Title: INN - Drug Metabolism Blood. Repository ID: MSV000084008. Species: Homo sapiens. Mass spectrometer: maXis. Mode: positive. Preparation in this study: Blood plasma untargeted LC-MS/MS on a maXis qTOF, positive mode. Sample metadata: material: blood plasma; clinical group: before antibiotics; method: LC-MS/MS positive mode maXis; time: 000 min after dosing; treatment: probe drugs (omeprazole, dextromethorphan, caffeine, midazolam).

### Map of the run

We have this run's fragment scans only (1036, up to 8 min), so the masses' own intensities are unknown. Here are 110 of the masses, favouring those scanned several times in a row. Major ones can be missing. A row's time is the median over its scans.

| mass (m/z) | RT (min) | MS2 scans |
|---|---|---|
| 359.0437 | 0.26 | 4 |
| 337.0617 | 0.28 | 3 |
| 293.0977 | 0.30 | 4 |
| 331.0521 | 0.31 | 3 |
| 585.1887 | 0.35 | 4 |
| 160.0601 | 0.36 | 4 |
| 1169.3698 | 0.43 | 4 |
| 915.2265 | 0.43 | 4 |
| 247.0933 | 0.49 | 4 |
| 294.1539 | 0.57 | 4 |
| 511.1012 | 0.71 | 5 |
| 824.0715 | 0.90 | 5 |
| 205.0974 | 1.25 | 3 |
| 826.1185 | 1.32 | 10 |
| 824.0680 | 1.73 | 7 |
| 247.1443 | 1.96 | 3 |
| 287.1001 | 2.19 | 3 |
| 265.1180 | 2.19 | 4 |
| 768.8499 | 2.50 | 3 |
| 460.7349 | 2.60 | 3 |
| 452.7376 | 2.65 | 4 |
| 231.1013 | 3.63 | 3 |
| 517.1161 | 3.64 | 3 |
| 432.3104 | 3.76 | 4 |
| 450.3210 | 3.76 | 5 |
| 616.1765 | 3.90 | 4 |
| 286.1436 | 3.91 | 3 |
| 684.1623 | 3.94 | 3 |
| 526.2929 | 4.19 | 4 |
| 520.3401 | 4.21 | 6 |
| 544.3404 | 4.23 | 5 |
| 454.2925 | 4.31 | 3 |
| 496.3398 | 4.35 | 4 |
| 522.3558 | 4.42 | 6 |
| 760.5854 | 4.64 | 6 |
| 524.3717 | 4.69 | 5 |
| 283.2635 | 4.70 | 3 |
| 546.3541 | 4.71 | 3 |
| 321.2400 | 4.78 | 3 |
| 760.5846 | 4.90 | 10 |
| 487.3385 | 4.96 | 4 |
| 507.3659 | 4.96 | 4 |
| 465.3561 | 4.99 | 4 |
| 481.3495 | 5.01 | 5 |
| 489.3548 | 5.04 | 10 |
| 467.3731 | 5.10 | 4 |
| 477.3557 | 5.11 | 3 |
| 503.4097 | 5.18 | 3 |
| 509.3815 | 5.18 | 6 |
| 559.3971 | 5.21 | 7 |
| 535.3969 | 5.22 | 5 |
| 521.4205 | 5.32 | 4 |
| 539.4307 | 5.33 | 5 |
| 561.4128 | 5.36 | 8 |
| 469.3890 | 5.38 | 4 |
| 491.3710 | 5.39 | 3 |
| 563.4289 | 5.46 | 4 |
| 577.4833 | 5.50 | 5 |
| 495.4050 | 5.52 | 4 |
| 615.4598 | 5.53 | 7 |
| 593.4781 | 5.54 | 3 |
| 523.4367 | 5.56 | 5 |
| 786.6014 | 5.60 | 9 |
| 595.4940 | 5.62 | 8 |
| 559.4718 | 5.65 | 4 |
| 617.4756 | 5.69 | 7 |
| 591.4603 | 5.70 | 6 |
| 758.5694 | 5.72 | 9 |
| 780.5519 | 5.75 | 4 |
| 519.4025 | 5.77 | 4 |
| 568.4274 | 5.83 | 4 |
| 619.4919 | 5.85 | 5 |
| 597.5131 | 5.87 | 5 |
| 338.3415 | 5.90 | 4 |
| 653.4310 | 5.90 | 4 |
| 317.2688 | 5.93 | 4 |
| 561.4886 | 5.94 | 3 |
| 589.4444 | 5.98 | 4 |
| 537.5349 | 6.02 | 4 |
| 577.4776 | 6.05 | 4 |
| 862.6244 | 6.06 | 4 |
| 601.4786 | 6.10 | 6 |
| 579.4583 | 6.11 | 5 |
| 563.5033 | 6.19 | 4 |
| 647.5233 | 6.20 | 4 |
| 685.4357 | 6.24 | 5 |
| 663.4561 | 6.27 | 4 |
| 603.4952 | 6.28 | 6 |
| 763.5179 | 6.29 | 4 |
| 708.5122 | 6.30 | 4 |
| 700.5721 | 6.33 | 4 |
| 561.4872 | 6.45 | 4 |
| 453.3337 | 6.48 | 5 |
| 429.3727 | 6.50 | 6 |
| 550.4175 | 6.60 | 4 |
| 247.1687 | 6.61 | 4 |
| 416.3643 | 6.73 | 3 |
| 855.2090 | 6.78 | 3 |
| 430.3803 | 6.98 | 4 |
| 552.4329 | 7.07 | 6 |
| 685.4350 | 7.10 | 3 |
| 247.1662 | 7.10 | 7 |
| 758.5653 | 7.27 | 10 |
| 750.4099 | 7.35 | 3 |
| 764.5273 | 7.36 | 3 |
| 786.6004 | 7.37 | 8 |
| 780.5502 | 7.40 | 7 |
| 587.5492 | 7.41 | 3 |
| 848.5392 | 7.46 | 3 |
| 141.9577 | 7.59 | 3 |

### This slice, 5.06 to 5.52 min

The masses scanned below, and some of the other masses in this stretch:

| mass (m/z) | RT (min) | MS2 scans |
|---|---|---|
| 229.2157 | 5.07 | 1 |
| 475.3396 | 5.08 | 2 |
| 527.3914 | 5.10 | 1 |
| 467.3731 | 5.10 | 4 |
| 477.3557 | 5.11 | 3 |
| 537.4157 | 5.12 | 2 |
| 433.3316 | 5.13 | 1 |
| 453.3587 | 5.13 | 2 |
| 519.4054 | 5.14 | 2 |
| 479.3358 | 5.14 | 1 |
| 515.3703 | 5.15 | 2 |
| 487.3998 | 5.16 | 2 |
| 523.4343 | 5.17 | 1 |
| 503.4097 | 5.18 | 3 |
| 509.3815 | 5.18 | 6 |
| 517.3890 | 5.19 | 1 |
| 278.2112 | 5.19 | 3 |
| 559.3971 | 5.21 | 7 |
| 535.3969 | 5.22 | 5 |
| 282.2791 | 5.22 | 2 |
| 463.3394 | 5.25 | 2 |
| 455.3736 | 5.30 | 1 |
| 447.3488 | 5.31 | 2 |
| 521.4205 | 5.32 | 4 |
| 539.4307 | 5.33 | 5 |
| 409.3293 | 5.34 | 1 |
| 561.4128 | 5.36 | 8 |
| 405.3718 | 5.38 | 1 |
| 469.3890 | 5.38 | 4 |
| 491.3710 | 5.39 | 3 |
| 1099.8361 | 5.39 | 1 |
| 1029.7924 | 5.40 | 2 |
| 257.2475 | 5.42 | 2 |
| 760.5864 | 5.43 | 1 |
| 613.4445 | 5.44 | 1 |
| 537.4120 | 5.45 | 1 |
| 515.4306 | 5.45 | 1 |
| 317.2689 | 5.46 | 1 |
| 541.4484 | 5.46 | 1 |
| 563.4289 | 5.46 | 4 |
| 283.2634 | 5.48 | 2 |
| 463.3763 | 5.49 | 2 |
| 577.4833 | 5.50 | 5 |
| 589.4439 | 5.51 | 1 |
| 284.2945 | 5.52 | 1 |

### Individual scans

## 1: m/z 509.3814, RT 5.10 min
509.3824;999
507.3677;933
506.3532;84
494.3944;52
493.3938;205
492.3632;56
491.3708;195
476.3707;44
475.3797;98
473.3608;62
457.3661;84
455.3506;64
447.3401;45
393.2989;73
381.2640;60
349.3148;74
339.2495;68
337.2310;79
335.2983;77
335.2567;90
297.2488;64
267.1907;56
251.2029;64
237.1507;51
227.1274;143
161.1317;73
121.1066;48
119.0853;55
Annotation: Best ion formula, uncertain: C28H54NaO6+. This ion alone may not settle the call.

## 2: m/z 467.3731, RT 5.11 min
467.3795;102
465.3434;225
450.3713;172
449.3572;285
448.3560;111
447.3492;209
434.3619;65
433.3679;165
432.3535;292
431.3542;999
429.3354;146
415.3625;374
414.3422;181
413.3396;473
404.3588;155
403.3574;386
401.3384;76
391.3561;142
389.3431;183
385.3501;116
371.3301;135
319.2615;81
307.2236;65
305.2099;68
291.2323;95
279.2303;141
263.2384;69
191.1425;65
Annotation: Best ion formula, uncertain: C28H51O5+.

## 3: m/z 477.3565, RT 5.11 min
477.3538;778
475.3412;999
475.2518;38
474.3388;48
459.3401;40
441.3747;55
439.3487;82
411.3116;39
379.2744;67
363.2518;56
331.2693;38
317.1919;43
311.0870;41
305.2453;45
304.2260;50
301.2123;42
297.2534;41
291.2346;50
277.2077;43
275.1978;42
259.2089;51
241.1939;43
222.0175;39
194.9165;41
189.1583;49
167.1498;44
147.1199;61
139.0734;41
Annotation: Best ion formula, uncertain: C29H49O5+.

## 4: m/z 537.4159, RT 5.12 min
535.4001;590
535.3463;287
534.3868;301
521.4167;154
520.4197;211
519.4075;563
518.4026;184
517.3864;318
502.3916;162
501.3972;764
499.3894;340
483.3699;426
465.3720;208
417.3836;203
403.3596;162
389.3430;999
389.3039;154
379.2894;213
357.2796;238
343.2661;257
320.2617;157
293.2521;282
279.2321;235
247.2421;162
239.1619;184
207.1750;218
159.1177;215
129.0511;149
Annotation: Best ion formula, uncertain: C32H57O6+. This scan alone may not settle the call.

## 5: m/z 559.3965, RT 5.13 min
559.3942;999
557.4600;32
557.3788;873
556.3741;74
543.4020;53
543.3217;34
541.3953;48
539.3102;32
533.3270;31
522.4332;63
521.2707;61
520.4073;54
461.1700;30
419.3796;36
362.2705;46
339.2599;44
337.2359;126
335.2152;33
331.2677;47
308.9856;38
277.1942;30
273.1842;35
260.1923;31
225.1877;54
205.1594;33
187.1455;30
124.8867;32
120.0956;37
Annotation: Best ion formula, uncertain: C32H56NaO6+. This ion alone may not settle the call.

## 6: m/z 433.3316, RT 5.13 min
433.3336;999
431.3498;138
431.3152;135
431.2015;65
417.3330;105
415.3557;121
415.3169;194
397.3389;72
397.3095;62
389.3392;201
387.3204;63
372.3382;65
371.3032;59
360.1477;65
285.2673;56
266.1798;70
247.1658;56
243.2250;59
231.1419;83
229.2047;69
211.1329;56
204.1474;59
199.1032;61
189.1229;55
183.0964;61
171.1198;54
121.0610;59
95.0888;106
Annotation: Precursor loses 2 H2O to 397.3095, CO2 to 389.3392. No formula scored well. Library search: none.

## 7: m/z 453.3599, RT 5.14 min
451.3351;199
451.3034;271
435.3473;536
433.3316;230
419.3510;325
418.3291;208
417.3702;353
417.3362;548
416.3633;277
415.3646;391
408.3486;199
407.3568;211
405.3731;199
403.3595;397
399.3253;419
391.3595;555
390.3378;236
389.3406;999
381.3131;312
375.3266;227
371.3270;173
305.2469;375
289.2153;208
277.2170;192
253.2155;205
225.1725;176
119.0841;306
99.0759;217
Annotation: Best ion formula, uncertain: C27H49O5+. This scan alone may not settle the call.

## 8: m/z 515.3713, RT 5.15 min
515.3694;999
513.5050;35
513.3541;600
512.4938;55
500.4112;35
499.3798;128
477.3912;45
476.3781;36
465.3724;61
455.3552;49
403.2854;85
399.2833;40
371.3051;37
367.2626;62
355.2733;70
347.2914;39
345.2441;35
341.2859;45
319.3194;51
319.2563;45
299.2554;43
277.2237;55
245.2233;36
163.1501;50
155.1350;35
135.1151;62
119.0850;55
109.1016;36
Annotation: Best ion formula, uncertain: C30H52NaO5+. This ion alone may not settle the call.

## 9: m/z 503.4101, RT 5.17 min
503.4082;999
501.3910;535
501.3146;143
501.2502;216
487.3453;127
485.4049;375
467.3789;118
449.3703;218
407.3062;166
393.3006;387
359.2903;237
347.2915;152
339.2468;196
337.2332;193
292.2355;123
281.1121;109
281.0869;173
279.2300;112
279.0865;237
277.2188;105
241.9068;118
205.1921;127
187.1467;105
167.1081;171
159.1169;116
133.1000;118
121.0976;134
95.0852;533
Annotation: Best ion formula, uncertain: C32H55O4+.

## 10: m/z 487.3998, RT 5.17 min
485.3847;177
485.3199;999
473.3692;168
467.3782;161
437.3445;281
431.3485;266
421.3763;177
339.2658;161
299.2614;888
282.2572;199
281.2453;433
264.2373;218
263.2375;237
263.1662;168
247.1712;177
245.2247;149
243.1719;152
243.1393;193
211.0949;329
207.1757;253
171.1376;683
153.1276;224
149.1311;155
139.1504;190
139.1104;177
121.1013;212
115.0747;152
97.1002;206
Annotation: Ion formula C28H55O6+; adduct and structure open. This scan alone may not settle the call.

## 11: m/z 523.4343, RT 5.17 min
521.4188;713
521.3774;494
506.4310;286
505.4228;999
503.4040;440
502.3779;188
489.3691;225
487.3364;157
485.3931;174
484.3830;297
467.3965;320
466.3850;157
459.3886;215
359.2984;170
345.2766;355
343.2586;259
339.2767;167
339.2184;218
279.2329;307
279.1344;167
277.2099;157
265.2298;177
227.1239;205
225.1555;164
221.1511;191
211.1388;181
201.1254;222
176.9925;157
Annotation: Best ion formula, uncertain: C32H59O5+. Some main peaks are unassigned, so the spectrum may be mixed.

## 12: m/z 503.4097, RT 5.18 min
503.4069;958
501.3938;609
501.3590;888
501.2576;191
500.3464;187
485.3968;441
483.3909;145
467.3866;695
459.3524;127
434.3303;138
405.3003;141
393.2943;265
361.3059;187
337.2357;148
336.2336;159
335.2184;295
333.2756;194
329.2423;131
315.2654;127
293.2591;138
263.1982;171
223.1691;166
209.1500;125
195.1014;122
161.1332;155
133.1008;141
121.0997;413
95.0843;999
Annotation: Ion formula C32H55O4+; adduct and structure open.

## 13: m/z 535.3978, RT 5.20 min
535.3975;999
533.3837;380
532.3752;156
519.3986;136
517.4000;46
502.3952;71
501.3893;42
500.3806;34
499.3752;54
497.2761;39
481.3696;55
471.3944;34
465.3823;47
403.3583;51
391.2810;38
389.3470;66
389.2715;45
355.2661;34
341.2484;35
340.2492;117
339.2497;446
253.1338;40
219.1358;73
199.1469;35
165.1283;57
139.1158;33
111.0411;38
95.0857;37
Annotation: Best ion formula, uncertain: C32H55O6+. This scan alone may not settle the call.

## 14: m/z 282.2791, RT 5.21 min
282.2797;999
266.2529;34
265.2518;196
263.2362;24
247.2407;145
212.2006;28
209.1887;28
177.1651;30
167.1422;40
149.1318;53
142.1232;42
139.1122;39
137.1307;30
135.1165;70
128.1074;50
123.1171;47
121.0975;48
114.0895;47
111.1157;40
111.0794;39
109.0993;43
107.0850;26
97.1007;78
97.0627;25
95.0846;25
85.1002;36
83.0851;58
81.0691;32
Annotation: Tentatively the lipid FA 18:1 amide (C18H35NO, [M+H]+).
Peak assignments: 282.2797 C18H36NO+ (precursor); 265.2518 C18H33O+ (loss of NH3); 247.2407 C18H31+ (loss of H2O + NH3); 212.2006 C13H26NO+ (loss of C5H10); 209.1887 C14H25O+ (loss of C4H11N); 167.1422 C11H19O+; 149.1318 C11H17+; 139.1122 C9H15O+; 135.1165 C10H15+; 128.1074 C7H14NO+; 123.1171 C9H15+; 111.1157 C8H15+; 111.0794 C7H11O+; 107.0850 C8H11+; 97.1007 C7H13+; 95.0846 C7H11+; 85.1002 C6H13+; 83.0851 C6H11+; 81.0691 C6H9+

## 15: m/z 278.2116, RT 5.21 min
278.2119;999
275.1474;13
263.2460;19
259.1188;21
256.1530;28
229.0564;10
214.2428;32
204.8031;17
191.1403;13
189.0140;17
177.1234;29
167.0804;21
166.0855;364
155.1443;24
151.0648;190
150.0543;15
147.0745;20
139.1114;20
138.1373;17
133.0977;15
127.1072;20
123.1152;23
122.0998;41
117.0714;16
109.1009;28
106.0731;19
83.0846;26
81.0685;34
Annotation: Likely 2-Ethylhexyl 4-(dimethylamino)benzoate, CCCCC(CC)COC(=O)c1ccc(N(C)C)cc1 (C17H27NO2, [M+H]+). Class: Benzene and substituted derivatives. This scan alone may not settle the call.
Chance of each structure for C17H27NO2 [M+H]+: 0.90 2-Ethylhexyl 4-(dimethylamino)benzoate, CCCCC(CC)COC(=O)c1ccc(N(C)C)cc1; 0.10 none of these
Peak assignments: 278.2119 C17H28NO2+ (precursor); 166.0855 C9H12NO2+; 150.0543 C8H8NO2+; 139.1114 C9H15O+; 109.1009 C8H13+; 83.0846 C6H11+

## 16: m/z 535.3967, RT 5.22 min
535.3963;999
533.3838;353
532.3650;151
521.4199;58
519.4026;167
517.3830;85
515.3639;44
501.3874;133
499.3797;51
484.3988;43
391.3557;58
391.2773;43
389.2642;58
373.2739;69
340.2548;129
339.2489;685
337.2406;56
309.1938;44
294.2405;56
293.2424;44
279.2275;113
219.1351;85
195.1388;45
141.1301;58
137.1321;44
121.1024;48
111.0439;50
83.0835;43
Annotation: Best ion formula, uncertain: C30H56NaO6+.

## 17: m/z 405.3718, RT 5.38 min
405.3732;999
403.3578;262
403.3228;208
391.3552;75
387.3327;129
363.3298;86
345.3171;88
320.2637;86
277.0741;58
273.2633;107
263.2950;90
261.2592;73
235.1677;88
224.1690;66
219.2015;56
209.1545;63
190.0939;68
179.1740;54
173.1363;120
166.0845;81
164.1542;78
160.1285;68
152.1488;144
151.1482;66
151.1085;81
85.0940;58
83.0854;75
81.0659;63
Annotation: Fragments with one fitting formula: 151.1482 C11H19+, 83.0854 C6H11+. No formula scored well. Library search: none.

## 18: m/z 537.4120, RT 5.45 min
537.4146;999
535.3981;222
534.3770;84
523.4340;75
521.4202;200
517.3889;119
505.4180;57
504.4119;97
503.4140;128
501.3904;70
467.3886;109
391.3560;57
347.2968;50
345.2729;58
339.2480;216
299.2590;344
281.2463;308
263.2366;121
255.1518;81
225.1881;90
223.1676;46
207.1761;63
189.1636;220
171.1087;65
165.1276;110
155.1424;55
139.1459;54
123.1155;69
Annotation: Best ion formula, uncertain: C30H58NaO6+. This ion alone may not settle the call.

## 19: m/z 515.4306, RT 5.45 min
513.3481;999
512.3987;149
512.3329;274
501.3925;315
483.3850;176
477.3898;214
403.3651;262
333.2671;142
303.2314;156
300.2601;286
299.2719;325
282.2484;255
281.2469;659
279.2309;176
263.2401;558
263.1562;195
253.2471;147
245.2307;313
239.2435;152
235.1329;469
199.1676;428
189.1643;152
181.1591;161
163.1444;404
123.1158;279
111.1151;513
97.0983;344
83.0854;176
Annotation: Ion formula C30H59O6+; adduct and structure open. This scan alone may not settle the call. Some main peaks are unassigned, so the spectrum may be mixed.

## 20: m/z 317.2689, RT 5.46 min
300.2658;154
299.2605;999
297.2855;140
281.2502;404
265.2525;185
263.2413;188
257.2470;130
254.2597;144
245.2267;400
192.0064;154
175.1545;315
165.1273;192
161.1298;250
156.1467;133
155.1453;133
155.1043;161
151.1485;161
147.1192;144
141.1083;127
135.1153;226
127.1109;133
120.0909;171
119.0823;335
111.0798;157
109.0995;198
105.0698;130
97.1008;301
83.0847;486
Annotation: Best ion formula, uncertain: C18H37O4+.

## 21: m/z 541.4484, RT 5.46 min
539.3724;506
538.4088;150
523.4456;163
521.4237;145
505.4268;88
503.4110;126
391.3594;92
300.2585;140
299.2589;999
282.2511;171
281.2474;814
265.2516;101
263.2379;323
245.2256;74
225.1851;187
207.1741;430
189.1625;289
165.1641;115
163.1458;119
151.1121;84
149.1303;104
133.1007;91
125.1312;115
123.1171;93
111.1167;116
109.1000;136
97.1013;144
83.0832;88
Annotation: Ion C32H61O6+, likely [M+H]+ of C32H60O6; structure open.
Peak assignments: 299.2589 C18H35O3+; 281.2474 C18H33O2+; 265.2516 C18H33O+; 245.2256 C18H29+; 225.1851 C14H25O2+; 207.1741 C14H23O+; 189.1625 C14H21+; 165.1641 C12H21+; 151.1121 C10H15O+; 133.1007 C10H13+; 125.1312 C9H17+; 123.1171 C9H15+; 111.1167 C8H15+; 109.1000 C8H13+; 97.1013 C7H13+

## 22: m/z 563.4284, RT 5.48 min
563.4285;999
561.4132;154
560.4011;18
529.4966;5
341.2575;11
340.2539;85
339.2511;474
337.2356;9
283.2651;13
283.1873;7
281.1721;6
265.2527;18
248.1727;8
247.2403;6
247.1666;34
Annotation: Elutes with scan 21, and together they fit one molecule, C32H60O6, as [M+H]+ there and [M+Na]+ here. That would make the ion C32H60NaO6+.
Peak assignments: 563.4285 C32H60NaO6+ (precursor); 247.1666 C14H24NaO2+

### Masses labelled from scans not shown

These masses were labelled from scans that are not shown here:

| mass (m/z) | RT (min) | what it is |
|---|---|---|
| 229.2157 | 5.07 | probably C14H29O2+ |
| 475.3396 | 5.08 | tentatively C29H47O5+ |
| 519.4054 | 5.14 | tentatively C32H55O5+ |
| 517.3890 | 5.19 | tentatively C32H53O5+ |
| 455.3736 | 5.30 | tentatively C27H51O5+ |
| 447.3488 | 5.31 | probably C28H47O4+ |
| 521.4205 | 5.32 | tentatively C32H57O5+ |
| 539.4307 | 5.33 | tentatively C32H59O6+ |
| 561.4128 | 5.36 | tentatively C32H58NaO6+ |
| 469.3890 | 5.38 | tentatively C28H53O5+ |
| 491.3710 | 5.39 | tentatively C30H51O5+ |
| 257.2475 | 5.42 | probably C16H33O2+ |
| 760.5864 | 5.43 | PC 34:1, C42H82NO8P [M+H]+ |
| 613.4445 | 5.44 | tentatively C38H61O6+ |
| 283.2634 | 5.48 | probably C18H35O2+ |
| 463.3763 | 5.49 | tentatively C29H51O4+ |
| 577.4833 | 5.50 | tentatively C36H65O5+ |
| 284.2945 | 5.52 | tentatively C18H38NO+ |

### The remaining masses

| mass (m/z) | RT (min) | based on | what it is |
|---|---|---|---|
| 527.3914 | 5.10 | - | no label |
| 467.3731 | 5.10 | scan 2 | tentatively C28H51O5+ |
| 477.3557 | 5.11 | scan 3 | tentatively C29H49O5+ |
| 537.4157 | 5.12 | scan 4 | tentatively C32H57O6+ |
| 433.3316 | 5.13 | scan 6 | no label |
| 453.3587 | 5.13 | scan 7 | tentatively C27H49O5+ |
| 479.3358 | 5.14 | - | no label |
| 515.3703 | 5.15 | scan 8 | tentatively C30H52NaO5+ |
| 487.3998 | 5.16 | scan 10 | probably C28H55O6+ |
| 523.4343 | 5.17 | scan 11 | tentatively C32H59O5+ (the spectrum may be mixed) |
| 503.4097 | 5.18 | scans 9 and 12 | tentatively C32H55O4+ |
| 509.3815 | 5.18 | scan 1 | tentatively C28H54NaO6+ |
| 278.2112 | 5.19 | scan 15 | likely 2-Ethylhexyl 4-(dimethylamino)benzoate, C17H27NO2 [M+H]+ |
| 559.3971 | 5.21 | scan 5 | tentatively C32H56NaO6+ |
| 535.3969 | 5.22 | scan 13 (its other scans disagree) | tentatively C32H55O6+ |
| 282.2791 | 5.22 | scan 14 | tentatively FA 18:1 amide, C18H35NO [M+H]+, usually a lab contaminant |
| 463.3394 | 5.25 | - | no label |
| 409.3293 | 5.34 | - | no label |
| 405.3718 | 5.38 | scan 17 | no label |
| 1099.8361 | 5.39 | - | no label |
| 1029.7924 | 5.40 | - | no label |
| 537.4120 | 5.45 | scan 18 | tentatively C30H58NaO6+ |
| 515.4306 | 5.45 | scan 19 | probably C30H59O6+ (the spectrum may be mixed) |
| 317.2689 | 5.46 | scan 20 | tentatively C18H37O4+ |
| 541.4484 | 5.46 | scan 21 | probably C32H60O6 [M+H]+ |
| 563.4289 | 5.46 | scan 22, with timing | probably [M+Na]+ of the molecule that gives 541.4484 (C32H60O6) |
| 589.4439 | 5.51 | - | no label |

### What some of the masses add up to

- At 5.46 min, 2 masses probably come from one molecule, C32H60O6: 541.4484 [M+H]+ and 563.4289 [M+Na]+.